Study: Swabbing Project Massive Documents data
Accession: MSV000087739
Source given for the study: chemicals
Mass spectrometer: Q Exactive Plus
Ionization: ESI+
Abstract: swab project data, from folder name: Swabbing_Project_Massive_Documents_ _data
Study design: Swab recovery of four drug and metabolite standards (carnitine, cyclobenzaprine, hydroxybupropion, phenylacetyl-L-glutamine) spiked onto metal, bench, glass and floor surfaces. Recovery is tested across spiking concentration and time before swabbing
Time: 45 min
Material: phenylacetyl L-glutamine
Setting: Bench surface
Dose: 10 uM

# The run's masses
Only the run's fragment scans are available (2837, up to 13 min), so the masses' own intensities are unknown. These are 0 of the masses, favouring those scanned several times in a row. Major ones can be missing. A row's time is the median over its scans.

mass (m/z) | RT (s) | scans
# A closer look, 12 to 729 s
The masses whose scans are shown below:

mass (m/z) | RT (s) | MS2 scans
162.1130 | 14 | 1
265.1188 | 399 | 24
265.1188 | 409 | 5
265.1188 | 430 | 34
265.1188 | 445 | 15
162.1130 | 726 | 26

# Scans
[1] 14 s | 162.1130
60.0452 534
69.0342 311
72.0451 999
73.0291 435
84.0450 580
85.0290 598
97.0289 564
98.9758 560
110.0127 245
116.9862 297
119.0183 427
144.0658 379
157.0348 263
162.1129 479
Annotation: The ion is C7H16NO3+. Confidence 0.95.
Assigned peaks:
- 60.0452 C2H6NO+ loss of C5H10O2
- 69.0342 C4H5O+
- 72.0451 C3H6NO+ loss of C4H10O2
- 73.0291 C3H5O2+ loss of C4H11NO
- 84.0450 C4H6NO+
- 85.0290 C4H5O2+
- 162.1129 C7H16NO3+ (precursor)

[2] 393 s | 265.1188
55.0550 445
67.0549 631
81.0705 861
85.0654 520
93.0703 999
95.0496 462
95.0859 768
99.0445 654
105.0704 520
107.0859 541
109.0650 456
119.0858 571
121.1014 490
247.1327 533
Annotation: The ion is C13H17N2O4+. Confidence 0.95.
Assigned peaks:
- 55.0550 C4H7+
- 67.0549 C5H7+ loss of C8H10N2O4
- 81.0705 C6H9+ loss of C7H8N2O4
- 85.0654 C5H9O+ loss of C8H8N2O3
- 93.0703 C7H9+ loss of C6H8N2O4
- 95.0496 C6H7O+ loss of C7H10N2O3
- 95.0859 C7H11+ loss of C6H6N2O4
- 99.0445 C5H7O2+ loss of C8H10N2O2
- 105.0704 C8H9+ loss of C5H8N2O4
- 107.0859 C8H11+ loss of C5H6N2O4
- 109.0650 C7H9O+ loss of C6H8N2O3
- 119.0858 C9H11+ loss of C4H6N2O4
- 121.1014 C9H13+ loss of C4H4N2O4

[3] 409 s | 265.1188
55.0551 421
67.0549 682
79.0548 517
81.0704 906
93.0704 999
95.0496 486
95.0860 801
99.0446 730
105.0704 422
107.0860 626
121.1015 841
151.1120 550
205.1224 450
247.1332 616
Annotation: The ion is C13H17N2O4+. Confidence 0.95.
Assigned peaks:
- 55.0551 C4H7+
- 67.0549 C5H7+ loss of C8H10N2O4
- 79.0548 C6H7+ loss of C7H10N2O4
- 81.0704 C6H9+ loss of C7H8N2O4
- 93.0704 C7H9+ loss of C6H8N2O4
- 95.0496 C6H7O+ loss of C7H10N2O3
- 95.0860 C7H11+ loss of C6H6N2O4
- 99.0446 C5H7O2+ loss of C8H10N2O2
- 105.0704 C8H9+ loss of C5H8N2O4
- 107.0860 C8H11+ loss of C5H6N2O4
- 121.1015 C9H13+ loss of C4H4N2O4
- 151.1120 C10H15O+ loss of C3H2N2O3

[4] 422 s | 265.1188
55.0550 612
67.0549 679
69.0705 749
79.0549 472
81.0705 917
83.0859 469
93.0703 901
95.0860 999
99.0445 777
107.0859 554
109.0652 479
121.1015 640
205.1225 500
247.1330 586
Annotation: The ion is C13H17N2O4+. Confidence 0.95.
Assigned peaks:
- 55.0550 C4H7+
- 67.0549 C5H7+ loss of C8H10N2O4
- 69.0705 C5H9+ loss of C8H8N2O4
- 79.0549 C6H7+ loss of C7H10N2O4
- 81.0705 C6H9+ loss of C7H8N2O4
- 83.0859 C6H11+ loss of C7H6N2O4
- 93.0703 C7H9+ loss of C6H8N2O4
- 95.0860 C7H11+ loss of C6H6N2O4
- 99.0445 C5H7O2+ loss of C8H10N2O2
- 107.0859 C8H11+ loss of C5H6N2O4
- 109.0652 C7H9O+ loss of C6H8N2O3
- 121.1015 C9H13+ loss of C4H4N2O4

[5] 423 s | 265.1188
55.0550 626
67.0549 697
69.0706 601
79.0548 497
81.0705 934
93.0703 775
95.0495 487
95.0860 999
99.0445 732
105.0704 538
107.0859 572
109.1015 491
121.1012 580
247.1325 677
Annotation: The ion is C13H17N2O4+. Confidence 0.95.
Assigned peaks:
- 55.0550 C4H7+
- 67.0549 C5H7+ loss of C8H10N2O4
- 69.0706 C5H9+ loss of C8H8N2O4
- 79.0548 C6H7+ loss of C7H10N2O4
- 81.0705 C6H9+ loss of C7H8N2O4
- 93.0703 C7H9+ loss of C6H8N2O4
- 95.0495 C6H7O+ loss of C7H10N2O3
- 95.0860 C7H11+ loss of C6H6N2O4
- 99.0445 C5H7O2+ loss of C8H10N2O2
- 105.0704 C8H9+ loss of C5H8N2O4
- 107.0859 C8H11+ loss of C5H6N2O4
- 109.1015 C8H13+ loss of C5H4N2O4
- 121.1012 C9H13+ loss of C4H4N2O4

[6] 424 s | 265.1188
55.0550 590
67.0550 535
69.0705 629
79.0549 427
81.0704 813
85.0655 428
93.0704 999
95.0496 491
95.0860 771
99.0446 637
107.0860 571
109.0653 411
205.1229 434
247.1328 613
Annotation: The ion is C13H17N2O4+. Confidence 0.95.
Assigned peaks:
- 55.0550 C4H7+
- 67.0550 C5H7+ loss of C8H10N2O4
- 69.0705 C5H9+ loss of C8H8N2O4
- 79.0549 C6H7+ loss of C7H10N2O4
- 81.0704 C6H9+ loss of C7H8N2O4
- 85.0655 C5H9O+ loss of C8H8N2O3
- 93.0704 C7H9+ loss of C6H8N2O4
- 95.0496 C6H7O+ loss of C7H10N2O3
- 95.0860 C7H11+ loss of C6H6N2O4
- 99.0446 C5H7O2+ loss of C8H10N2O2
- 107.0860 C8H11+ loss of C5H6N2O4
- 109.0653 C7H9O+ loss of C6H8N2O3

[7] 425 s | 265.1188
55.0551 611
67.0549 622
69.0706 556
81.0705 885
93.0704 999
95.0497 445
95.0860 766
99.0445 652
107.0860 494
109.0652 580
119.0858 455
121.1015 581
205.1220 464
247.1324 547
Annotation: The ion is C13H17N2O4+. Confidence 0.95.
Assigned peaks:
- 55.0551 C4H7+
- 67.0549 C5H7+ loss of C8H10N2O4
- 69.0706 C5H9+ loss of C8H8N2O4
- 81.0705 C6H9+ loss of C7H8N2O4
- 93.0704 C7H9+ loss of C6H8N2O4
- 95.0497 C6H7O+ loss of C7H10N2O3
- 95.0860 C7H11+ loss of C6H6N2O4
- 99.0445 C5H7O2+ loss of C8H10N2O2
- 107.0860 C8H11+ loss of C5H6N2O4
- 109.0652 C7H9O+ loss of C6H8N2O3
- 119.0858 C9H11+ loss of C4H6N2O4
- 121.1015 C9H13+ loss of C4H4N2O4

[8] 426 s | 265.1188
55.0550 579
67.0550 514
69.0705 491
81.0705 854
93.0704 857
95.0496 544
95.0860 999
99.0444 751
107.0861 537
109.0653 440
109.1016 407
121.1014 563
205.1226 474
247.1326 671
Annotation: The ion is C13H17N2O4+. Confidence 0.95.
Assigned peaks:
- 55.0550 C4H7+
- 67.0550 C5H7+ loss of C8H10N2O4
- 69.0705 C5H9+ loss of C8H8N2O4
- 81.0705 C6H9+ loss of C7H8N2O4
- 93.0704 C7H9+ loss of C6H8N2O4
- 95.0496 C6H7O+ loss of C7H10N2O3
- 95.0860 C7H11+ loss of C6H6N2O4
- 99.0444 C5H7O2+ loss of C8H10N2O2
- 107.0861 C8H11+ loss of C5H6N2O4
- 109.0653 C7H9O+ loss of C6H8N2O3
- 109.1016 C8H13+ loss of C5H4N2O4
- 121.1014 C9H13+ loss of C4H4N2O4

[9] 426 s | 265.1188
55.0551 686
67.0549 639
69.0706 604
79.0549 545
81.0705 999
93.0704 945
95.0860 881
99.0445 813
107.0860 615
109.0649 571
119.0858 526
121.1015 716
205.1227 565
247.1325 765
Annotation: The ion is C13H17N2O4+. Confidence 0.95.
Assigned peaks:
- 55.0551 C4H7+
- 67.0549 C5H7+ loss of C8H10N2O4
- 69.0706 C5H9+ loss of C8H8N2O4
- 79.0549 C6H7+ loss of C7H10N2O4
- 81.0705 C6H9+ loss of C7H8N2O4
- 93.0704 C7H9+ loss of C6H8N2O4
- 95.0860 C7H11+ loss of C6H6N2O4
- 99.0445 C5H7O2+ loss of C8H10N2O2
- 107.0860 C8H11+ loss of C5H6N2O4
- 109.0649 C7H9O+ loss of C6H8N2O3
- 119.0858 C9H11+ loss of C4H6N2O4
- 121.1015 C9H13+ loss of C4H4N2O4

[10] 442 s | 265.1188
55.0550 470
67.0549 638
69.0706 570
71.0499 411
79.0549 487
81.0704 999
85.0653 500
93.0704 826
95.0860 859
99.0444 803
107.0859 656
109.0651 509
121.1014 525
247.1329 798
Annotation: The ion is C13H17N2O4+. Confidence 0.95.
Assigned peaks:
- 55.0550 C4H7+
- 67.0549 C5H7+ loss of C8H10N2O4
- 69.0706 C5H9+ loss of C8H8N2O4
- 71.0499 C4H7O+ loss of C9H10N2O3
- 79.0549 C6H7+ loss of C7H10N2O4
- 81.0704 C6H9+ loss of C7H8N2O4
- 85.0653 C5H9O+ loss of C8H8N2O3
- 93.0704 C7H9+ loss of C6H8N2O4
- 95.0860 C7H11+ loss of C6H6N2O4
- 99.0444 C5H7O2+ loss of C8H10N2O2
- 107.0859 C8H11+ loss of C5H6N2O4
- 109.0651 C7H9O+ loss of C6H8N2O3
- 121.1014 C9H13+ loss of C4H4N2O4

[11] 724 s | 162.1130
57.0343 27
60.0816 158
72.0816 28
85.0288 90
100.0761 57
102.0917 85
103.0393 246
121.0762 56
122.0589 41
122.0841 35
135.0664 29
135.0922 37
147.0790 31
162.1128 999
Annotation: The ion is C7H16NO3+. Confidence 1.00.
Assigned peaks:
- 57.0343 C3H5O+ loss of C4H11NO2
- 60.0816 C3H10N+ loss of C4H6O3
- 72.0816 C4H10N+ loss of C3H6O3
- 85.0288 C4H5O2+
- 100.0761 C5H10NO+ loss of C2H6O2
- 102.0917 C5H12NO+ loss of C2H4O2
- 103.0393 C4H7O3+ loss of C3H9N
- 162.1128 C7H16NO3+ (precursor)

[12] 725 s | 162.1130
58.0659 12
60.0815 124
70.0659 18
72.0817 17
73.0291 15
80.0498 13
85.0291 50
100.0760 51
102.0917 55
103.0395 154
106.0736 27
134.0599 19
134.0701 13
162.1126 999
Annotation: The ion is C7H16NO3+. Confidence 1.00. Class: Organonitrogen compounds.
Assigned peaks:
- 58.0659 C3H8N+ loss of C4H8O3
- 60.0815 C3H10N+ loss of C4H6O3
- 70.0659 C4H8N+ loss of C3H8O3
- 72.0817 C4H10N+ loss of C3H6O3
- 73.0291 C3H5O2+ loss of C4H11NO
- 80.0498 C5H6N+
- 85.0291 C4H5O2+
- 100.0760 C5H10NO+ loss of C2H6O2
- 102.0917 C5H12NO+ loss of C2H4O2
- 103.0395 C4H7O3+ loss of C3H9N
- 162.1126 C7H16NO3+ (precursor)

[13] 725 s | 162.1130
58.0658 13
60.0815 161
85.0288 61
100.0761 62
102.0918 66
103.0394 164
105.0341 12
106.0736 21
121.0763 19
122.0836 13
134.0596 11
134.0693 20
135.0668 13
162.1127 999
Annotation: The ion is C7H16NO3+. Confidence 1.00.
Assigned peaks:
- 58.0658 C3H8N+ loss of C4H8O3
- 60.0815 C3H10N+ loss of C4H6O3
- 85.0288 C4H5O2+
- 100.0761 C5H10NO+ loss of C2H6O2
- 102.0918 C5H12NO+ loss of C2H4O2
- 103.0394 C4H7O3+ loss of C3H9N
- 162.1127 C7H16NO3+ (precursor)

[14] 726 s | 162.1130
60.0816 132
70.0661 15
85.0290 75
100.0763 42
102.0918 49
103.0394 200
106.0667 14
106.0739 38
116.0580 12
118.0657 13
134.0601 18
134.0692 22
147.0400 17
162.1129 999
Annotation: The ion is C7H16NO3+. Confidence 1.00.
Assigned peaks:
- 60.0816 C3H10N+ loss of C4H6O3
- 70.0661 C4H8N+ loss of C3H8O3
- 85.0290 C4H5O2+
- 100.0763 C5H10NO+ loss of C2H6O2
- 102.0918 C5H12NO+ loss of C2H4O2
- 103.0394 C4H7O3+ loss of C3H9N
- 162.1129 C7H16NO3+ (precursor)

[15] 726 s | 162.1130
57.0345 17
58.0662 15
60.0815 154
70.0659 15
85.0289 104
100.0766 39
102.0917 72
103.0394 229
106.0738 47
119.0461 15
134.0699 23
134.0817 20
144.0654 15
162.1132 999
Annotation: Level 3: C7H15NO3 | [M+H]+ | Carnitine or isomer | C[N+](C)(C)CC(O)CC(=O)[O-]. Compound class: Organic nitrogen compounds > Organonitrogen compounds.
Assigned peaks:
- 57.0345 C3H5O+ loss of C4H11NO2
- 60.0815 C3H10N+ loss of C4H6O3
- 85.0289 C4H5O2+
- 102.0917 C5H12NO+ loss of C2H4O2
- 103.0394 C4H7O3+ loss of C3H9N
- 162.1132 C7H16NO3+ (precursor)

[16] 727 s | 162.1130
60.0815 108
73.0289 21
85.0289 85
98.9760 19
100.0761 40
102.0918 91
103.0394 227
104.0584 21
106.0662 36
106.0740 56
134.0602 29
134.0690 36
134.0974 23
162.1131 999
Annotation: The ion is C7H16NO3+. Confidence 1.00.
Assigned peaks:
- 60.0815 C3H10N+ loss of C4H6O3
- 73.0289 C3H5O2+ loss of C4H11NO
- 85.0289 C4H5O2+
- 100.0761 C5H10NO+ loss of C2H6O2
- 102.0918 C5H12NO+ loss of C2H4O2
- 103.0394 C4H7O3+ loss of C3H9N
- 162.1131 C7H16NO3+ (precursor)

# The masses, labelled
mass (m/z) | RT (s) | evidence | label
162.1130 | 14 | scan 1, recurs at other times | C7H16NO3+ (perhaps background, or a peak's tail)
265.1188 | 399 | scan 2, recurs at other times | C13H17N2O4+ (perhaps background, or a peak's tail)
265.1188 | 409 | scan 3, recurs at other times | C13H17N2O4+ (perhaps background, or a peak's tail)
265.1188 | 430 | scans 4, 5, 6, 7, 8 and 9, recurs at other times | C13H17N2O4+ (perhaps background, or a peak's tail)
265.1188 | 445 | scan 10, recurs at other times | C13H17N2O4+ (perhaps background, or a peak's tail)
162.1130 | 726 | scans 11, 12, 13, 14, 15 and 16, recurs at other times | tentatively Carnitine or an isomer, C7H15NO3 [M+H]+ (perhaps background, or a peak's tail)